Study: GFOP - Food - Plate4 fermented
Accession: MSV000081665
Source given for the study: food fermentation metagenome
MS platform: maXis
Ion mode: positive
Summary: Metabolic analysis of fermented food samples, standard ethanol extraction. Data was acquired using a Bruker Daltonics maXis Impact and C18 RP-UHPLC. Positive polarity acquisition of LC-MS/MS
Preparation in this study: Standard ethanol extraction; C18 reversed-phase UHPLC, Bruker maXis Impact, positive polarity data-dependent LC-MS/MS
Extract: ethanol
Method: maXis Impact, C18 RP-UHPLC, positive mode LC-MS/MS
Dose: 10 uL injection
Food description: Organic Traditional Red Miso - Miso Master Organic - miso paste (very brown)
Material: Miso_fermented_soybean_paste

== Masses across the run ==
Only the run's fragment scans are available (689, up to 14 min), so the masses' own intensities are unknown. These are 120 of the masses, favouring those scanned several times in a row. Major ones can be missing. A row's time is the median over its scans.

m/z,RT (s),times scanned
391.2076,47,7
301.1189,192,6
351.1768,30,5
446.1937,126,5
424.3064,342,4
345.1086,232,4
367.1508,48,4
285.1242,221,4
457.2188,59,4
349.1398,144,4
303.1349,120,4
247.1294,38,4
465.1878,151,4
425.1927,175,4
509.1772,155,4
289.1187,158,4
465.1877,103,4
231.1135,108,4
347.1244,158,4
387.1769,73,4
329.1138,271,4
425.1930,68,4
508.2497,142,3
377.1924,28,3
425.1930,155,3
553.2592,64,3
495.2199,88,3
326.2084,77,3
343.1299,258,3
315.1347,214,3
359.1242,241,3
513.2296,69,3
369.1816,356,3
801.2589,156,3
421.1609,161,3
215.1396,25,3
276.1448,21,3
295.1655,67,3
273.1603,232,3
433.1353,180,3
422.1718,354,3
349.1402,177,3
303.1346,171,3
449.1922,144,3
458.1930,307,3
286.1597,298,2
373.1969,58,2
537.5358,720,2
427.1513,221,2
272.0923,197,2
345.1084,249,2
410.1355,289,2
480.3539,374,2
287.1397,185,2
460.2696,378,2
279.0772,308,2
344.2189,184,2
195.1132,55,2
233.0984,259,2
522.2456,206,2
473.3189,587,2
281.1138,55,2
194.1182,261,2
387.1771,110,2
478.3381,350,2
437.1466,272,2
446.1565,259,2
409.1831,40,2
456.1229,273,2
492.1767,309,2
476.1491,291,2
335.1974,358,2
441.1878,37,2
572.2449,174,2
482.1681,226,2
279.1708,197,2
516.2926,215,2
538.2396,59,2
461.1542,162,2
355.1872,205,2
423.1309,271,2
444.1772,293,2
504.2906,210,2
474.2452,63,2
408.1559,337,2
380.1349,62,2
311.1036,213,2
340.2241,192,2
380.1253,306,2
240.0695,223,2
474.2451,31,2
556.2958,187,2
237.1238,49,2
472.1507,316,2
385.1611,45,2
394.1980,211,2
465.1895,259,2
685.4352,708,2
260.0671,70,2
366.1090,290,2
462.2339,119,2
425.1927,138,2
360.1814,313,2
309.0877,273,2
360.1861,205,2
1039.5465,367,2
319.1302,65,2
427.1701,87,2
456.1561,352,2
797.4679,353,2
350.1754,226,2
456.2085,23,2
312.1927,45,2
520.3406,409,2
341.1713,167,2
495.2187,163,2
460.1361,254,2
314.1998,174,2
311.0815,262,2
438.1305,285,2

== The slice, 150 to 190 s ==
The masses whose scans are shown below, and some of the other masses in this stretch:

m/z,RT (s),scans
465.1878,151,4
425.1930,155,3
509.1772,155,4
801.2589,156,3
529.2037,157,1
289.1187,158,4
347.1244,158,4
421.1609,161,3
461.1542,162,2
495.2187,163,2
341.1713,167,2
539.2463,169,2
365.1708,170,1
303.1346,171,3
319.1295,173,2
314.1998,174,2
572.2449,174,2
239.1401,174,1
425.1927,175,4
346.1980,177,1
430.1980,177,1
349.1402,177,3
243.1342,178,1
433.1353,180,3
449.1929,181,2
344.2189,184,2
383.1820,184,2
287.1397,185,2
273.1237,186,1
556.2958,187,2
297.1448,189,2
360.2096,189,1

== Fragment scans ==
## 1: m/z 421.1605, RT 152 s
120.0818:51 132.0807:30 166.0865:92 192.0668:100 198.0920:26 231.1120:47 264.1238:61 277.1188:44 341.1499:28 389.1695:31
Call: Fragments with one fitting formula: 132.0807 C9H10N+.

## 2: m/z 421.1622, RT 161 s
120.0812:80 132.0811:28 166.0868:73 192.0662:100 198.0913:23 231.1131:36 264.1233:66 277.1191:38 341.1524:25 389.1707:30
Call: Formula candidates: C20H25N2O8+ 0.16. Fragments with one fitting formula: 132.0811 C9H10N+, 120.0812 C8H10N+. Possible markers: 120.0812 (phenylalanine immonium).

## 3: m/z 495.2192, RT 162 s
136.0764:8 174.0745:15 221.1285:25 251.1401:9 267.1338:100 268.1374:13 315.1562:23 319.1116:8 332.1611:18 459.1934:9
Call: Ion C20H35N2O12+, likely [M+H]+ of C20H34N2O12; structure open.
Assigned peaks: 136.0764 C8H10NO+; 221.1285 C12H17N2O2+; 251.1401 C13H19N2O3+; 267.1338 C13H19N2O4+; 315.1562 C14H23N2O6+

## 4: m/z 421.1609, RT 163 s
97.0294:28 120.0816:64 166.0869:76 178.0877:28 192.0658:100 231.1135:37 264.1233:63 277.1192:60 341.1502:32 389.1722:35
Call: Fragments with one fitting formula: 166.0869 C9H12NO2+, 120.0816 C8H10N+. Possible markers: 120.0816 (phenylalanine immonium).

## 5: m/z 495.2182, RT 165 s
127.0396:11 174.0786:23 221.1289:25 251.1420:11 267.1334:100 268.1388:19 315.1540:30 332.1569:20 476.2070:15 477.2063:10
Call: Ion C20H35N2O12+, likely [M+H]+ of C20H34N2O12; structure open.

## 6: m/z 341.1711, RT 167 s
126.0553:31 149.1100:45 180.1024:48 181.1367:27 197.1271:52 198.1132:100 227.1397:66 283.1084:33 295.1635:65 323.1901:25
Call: Tentatively Miridesap, O=C(O)C1CCCN1C(=O)CCCCC(=O)N1CCCC1C(=O)O or a related isomer (C16H24N2O6, [M+H]+).

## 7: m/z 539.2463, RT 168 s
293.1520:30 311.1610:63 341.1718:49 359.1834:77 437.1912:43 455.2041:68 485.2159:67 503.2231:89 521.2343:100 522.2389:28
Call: Precursor loses 3 H2O to 485.2159, C6H12O6 to 359.1834.

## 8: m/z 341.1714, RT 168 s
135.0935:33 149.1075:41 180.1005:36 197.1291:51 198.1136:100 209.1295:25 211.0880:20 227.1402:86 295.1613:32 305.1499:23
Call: Tentatively Miridesap, O=C(O)C1CCCN1C(=O)CCCCC(=O)N1CCCC1C(=O)O or a related isomer (C16H24N2O6, [M+H]+). Likely class: Carboxylic acids and derivatives.
Assigned peaks: 149.1075 C9H13N2+; 197.1291 C10H17N2O2+; 198.1136 C10H16NO3+; 209.1295 C11H17N2O2+; 211.0880 C13H11N2O+; 227.1402 C11H19N2O3+; 305.1499 C16H21N2O4+ loss of 2 H2O
Chance of each structure for C16H24N2O6 [M+H]+: Miridesap, O=C(O)C1CCCN1C(=O)CCCCC(=O)N1CCCC1C(=O)O, p=47%; something else, p=53%

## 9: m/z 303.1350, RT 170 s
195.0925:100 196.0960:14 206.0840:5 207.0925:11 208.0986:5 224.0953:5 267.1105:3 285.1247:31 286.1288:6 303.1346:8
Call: Tentatively Aspergillspin B, OCC(O)C(O)CC(O)c1nccc2c1[nH]c1ccccc12 (C16H18N2O4, [M+H]+). Likely class: Harmala alkaloids.
Assigned peaks: 195.0925 C13H11N2+; 207.0925 C14H11N2+; 285.1247 C16H17N2O3+ loss of H2O; 303.1346 C16H19N2O4+ (precursor)
Chance of each structure for C16H18N2O4 [M+H]+: Aspergillspin B, OCC(O)C(O)CC(O)c1nccc2c1[nH]c1ccccc12, p=63%; something else, p=37%

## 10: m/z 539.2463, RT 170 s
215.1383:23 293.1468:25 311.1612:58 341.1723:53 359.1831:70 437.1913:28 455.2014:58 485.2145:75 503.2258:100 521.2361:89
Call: Precursor loses H2O to 521.2361, 2 H2O to 503.2258, 3 H2O to 485.2145, C6H12O6 to 359.1831.

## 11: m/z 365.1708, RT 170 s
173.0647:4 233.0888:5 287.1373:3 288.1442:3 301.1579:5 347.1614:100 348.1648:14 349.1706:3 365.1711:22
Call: Formula candidates: C18H25N2O6+ 0.72. If right, neutral C18H24N2O6, [M+H]+. Precursor loses H2O to 347.1614.

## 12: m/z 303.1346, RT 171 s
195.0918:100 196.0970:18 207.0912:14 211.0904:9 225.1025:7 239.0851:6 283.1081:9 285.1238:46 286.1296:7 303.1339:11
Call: Tentatively Aspergillspin B, OCC(O)C(O)CC(O)c1nccc2c1[nH]c1ccccc12 (C16H18N2O4, [M+H]+). Likely class: Harmala alkaloids.
Assigned peaks: 195.0918 C13H11N2+; 225.1025 C14H13N2O+ loss of C2H6O3; 285.1238 C16H17N2O3+ loss of H2O; 303.1339 C16H19N2O4+ (precursor)
Chance of each structure for C16H18N2O4 [M+H]+: Aspergillspin B, OCC(O)C(O)CC(O)c1nccc2c1[nH]c1ccccc12, p=60%; something else, p=40%

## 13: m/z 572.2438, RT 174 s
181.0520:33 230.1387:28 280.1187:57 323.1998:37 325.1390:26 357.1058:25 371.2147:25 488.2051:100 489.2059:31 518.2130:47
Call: Best formula C27H31F2N7O5 as [M+H]+; not identified further.
Assigned peaks: 357.1058 C19H15F2N2O3+; 518.2130 C27H26F2N7O2+ loss of 3 H2O

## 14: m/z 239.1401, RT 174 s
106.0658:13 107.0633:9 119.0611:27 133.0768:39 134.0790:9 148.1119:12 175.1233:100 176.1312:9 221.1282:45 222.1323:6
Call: Ion C12H19N2O3+, likely [M+H]+ of C12H18N2O3; structure open. Likely class: Carboxylic acids and derivatives.
Assigned peaks: 106.0658 C7H8N+; 119.0611 C7H7N2+; 133.0768 C8H9N2+; 148.1119 C10H14N+ loss of C2H5NO3; 175.1233 C11H15N2+ loss of CH2O2 + H2O; 221.1282 C12H17N2O2+ loss of H2O

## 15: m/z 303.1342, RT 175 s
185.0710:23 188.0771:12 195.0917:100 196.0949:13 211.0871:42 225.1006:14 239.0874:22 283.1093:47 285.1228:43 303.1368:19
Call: Tentative composition C16H19N2O4+.
Assigned peaks: 185.0710 C11H9N2O+; 195.0917 C13H11N2+; 211.0871 C13H11N2O+ loss of C3H8O3; 225.1006 C11H15NO4+•; 303.1368 C16H19N2O4+ (precursor)

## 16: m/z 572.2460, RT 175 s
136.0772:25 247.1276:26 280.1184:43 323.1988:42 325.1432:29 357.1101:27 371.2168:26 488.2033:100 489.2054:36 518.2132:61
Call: Precursor loses 3 H2O to 518.2132.

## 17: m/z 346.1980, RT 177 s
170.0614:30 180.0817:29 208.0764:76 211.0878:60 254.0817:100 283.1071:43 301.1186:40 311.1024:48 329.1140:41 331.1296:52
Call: Probably not a sample metabolite as such: calcium adduct ion, CaC15H34N2O2S+.

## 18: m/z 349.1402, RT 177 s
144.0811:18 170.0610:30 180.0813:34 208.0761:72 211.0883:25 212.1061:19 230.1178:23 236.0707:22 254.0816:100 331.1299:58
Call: Ion C17H21N2O6+, likely [M+H]+ of C17H20N2O6; structure open.
Assigned peaks: 144.0811 C10H10N+; 170.0610 C11H8NO+; 180.0813 C13H10N+; 208.0761 C14H10NO+; 230.1178 C14H16NO2+; 236.0707 C15H10NO2+; 254.0816 C15H12NO3+; 331.1299 C17H19N2O5+ loss of H2O

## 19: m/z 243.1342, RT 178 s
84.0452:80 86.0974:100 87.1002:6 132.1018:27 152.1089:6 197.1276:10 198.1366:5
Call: The ion is C11H19N2O4+. Likely class: Carboxylic acids and derivatives.
Assigned peaks: 84.0452 C4H6NO+; 86.0974 C5H12N+; 132.1018 C6H14NO2+

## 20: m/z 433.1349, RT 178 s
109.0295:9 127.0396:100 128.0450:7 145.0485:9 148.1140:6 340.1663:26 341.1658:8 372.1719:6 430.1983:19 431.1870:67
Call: Ion C18H25O12+, likely [M+H]+ of C18H24O12; structure open.

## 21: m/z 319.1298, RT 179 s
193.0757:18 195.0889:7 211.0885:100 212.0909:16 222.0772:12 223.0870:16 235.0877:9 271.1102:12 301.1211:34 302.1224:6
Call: The ion is C16H19N2O5+. This ion alone may not settle the call.

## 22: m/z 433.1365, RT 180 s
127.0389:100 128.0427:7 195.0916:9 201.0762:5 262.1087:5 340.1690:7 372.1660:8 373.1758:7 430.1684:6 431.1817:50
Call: Tentatively Licoagroside B, Cc1occc(=O)c1OC1OC(COC(=O)CC(C)(O)CC(=O)O)C(O)C(O)C1O or a related isomer (C18H24O12, [M+H]+). This scan alone may not settle the call.
Assigned peaks: 127.0389 C6H7O3+; 201.0762 C9H13O5+
Chance of each structure for C18H24O12 [M+H]+: Licoagroside B, Cc1occc(=O)c1OC1OC(COC(=O)CC(C)(O)CC(=O)O)C(O)C(O)C1O, p=17%; something else, p=83%

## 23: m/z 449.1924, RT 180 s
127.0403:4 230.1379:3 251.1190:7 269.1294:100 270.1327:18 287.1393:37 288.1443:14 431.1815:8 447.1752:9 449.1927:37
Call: Ion C22H29N2O8+, likely [M+H]+ of C22H28N2O8; structure open.
Assigned peaks: 251.1190 C16H15N2O+; 269.1294 C16H17N2O2+; 287.1393 C16H19N2O3+; 431.1815 C22H27N2O7+ loss of H2O; 449.1927 C22H29N2O8+ (precursor)

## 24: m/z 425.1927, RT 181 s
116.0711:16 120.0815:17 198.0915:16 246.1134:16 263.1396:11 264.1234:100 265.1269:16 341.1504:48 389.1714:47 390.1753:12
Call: Ion C20H29N2O8+, likely [M+H]+ of C20H28N2O8; structure open. Likely class: Carboxylic acids and derivatives.
Assigned peaks: 116.0711 C5H10NO2+; 120.0815 C8H10N+; 198.0915 C13H12NO+; 246.1134 C14H16NO3+; 263.1396 C14H19N2O3+; 264.1234 C14H18NO4+; 341.1504 C19H21N2O4+; 389.1714 C20H25N2O6+ loss of 2 H2O
Chance of each structure for C20H28N2O8 [M+H]+: O=C(CNC(Cc1ccccc1)C(=O)N1CCCC1C(=O)O)C(O)C(O)C(O)CO (in silico), p=19%; O=C(O)C1CCCN1C(=O)C(Cc1ccccc1)NCC1(O)OC(CO)C(O)C1O (in silico), p=4%; something else, p=77%

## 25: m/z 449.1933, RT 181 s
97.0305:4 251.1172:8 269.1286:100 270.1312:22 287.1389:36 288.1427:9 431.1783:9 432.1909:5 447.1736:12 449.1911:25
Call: Ion C22H29N2O8+, likely [M+H]+ of C22H28N2O8; structure open.
Assigned peaks: 269.1286 C16H17N2O2+; 449.1911 C22H29N2O8+ (precursor)

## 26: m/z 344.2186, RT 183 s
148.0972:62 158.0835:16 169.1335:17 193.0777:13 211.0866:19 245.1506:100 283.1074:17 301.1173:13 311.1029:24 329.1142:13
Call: Ion C16H30N3O5+, likely [M+H]+ of C16H29N3O5; structure open. Likely class: Carboxylic acids and derivatives.
Assigned peaks: 148.0972 C6H14NO3+; 158.0835 C10H10N2+•; 169.1335 C9H17N2O+; 245.1506 C11H21N2O4+ loss of C5H9NO

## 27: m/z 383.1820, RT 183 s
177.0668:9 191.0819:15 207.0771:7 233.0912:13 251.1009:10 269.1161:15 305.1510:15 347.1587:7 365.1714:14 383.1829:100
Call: Tentative composition C18H27N2O7+.
Assigned peaks: 177.0668 C9H9N2O2+; 191.0819 C10H11N2O2+; 207.0771 C10H11N2O3+; 305.1510 C16H21N2O4+ loss of C2H6O3; 365.1714 C18H25N2O6+ loss of H2O; 383.1829 C18H27N2O7+ (precursor)

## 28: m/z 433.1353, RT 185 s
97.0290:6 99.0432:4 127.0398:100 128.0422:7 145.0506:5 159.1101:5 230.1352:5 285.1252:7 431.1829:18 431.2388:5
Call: Tentatively Licoagroside B, Cc1occc(=O)c1OC1OC(COC(=O)CC(C)(O)CC(=O)O)C(O)C(O)C1O or a related isomer (C18H24O12, [M+H]+).
Assigned peaks: 97.0290 C5H5O2+; 127.0398 C6H7O3+; 145.0506 C6H9O4+
Chance of each structure for C18H24O12 [M+H]+: Licoagroside B, Cc1occc(=O)c1OC1OC(COC(=O)CC(C)(O)CC(=O)O)C(O)C(O)C1O, p=22%; something else, p=78%

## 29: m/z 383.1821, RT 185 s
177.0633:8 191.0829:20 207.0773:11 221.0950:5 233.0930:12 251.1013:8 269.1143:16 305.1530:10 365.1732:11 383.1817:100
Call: Ion C18H27N2O7+, likely [M+H]+ of C18H26N2O7; structure open.
Assigned peaks: 191.0829 C10H11N2O2+; 207.0773 C10H11N2O3+; 233.0930 C12H13N2O3+; 269.1143 C12H17N2O5+; 383.1817 C18H27N2O7+ (precursor)

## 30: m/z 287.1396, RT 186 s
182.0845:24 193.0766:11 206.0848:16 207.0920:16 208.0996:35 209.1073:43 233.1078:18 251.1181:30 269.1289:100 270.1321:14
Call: Ion C16H19N2O3+, likely [M+H]+ of C16H18N2O3; structure open. Likely class: Harmala alkaloids.
Assigned peaks: 182.0845 C12H10N2+•; 193.0766 C13H9N2+; 206.0848 C14H10N2+•; 207.0920 C14H11N2+; 208.0996 C14H12N2+•; 209.1073 C14H13N2+ loss of C2H6O3; 233.1078 C16H13N2+ loss of 3 H2O; 251.1181 C16H15N2O+ loss of 2 H2O; 269.1289 C16H17N2O2+ loss of H2O
Chance of each structure for C16H18N2O3 [M+H]+: 5-(9H-pyrido[3,4-b]indol-1-yl)pentane-1,2,5-triol, OCC(O)CCC(O)c1nccc2c1[nH]c1ccccc12 (in silico), p=7%; CC(C(O)CO)C(O)c1nccc2c1[nH]c1ccccc12 (in silico), p=5%; OCC(O)C(O)CCc1nccc2c1[nH]c1ccccc12 (in silico), p=3%; something else, p=85%

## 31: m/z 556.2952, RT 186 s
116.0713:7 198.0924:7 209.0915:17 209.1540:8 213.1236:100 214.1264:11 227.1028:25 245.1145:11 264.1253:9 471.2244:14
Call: Fragments with one fitting formula: 116.0713 C5H10NO2+.

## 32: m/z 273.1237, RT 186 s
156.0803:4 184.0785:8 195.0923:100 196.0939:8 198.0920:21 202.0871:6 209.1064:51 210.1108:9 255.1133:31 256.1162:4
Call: Precursor loses H2O to 255.1133, CH2O2 + H2O to 209.1064, C2H5NO2 to 198.0920.

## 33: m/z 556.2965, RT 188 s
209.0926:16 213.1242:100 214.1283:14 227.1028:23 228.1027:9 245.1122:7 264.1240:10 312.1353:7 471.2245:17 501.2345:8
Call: Ion C25H42N5O9+, likely [M+H]+ of C25H41N5O9; structure open. This scan alone may not settle the call.
Assigned peaks: 209.0926 C10H13N2O3+; 213.1242 C10H17N2O3+; 227.1028 C10H15N2O4+; 228.1027 C14H14NO2+; 264.1240 C14H18NO4+; 471.2245 C24H31N4O6+
Chance of each structure for C25H41N5O9 [M+H]+: CC(=O)NC(C(=O)NC(C(=O)NC(C(=O)N1CCCC1C(=O)N1CCCC1C(=O)O)C(C)C)C(C)O)C(C)O (in silico), p=15%; something else, p=85%

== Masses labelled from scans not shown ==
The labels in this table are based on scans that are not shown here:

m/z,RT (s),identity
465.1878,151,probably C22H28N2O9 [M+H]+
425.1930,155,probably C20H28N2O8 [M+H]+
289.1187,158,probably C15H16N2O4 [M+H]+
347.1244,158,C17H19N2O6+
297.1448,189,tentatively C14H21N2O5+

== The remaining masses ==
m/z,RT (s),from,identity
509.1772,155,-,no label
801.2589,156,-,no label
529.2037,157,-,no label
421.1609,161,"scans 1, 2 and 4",no label
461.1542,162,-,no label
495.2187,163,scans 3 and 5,probably C20H34N2O12 [M+H]+
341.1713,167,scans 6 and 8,"tentatively Miridesap or an isomer, C16H24N2O6 [M+H]+"
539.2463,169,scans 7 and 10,no label
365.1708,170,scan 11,no label
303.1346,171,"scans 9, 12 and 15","tentatively Aspergillspin B, C16H18N2O4 [M+H]+"
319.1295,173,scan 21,probably C16H19N2O5+
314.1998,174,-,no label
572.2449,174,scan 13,probably C27H31F2N7O5 [M+H]+
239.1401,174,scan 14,probably C12H18N2O3 [M+H]+
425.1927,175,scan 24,probably C20H28N2O8 [M+H]+
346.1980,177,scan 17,probably a calcium adduct ion
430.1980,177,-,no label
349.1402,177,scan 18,probably C17H20N2O6 [M+H]+
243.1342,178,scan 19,C11H19N2O4+
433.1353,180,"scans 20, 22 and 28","tentatively Licoagroside B or an isomer, C18H24O12 [M+H]+"
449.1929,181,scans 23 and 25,probably C22H28N2O8 [M+H]+
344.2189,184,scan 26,probably C16H29N3O5 [M+H]+
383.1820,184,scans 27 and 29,probably C18H26N2O7 [M+H]+
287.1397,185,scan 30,probably C16H18N2O3 [M+H]+
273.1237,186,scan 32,no label
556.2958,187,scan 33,probably C25H41N5O9 [M+H]+
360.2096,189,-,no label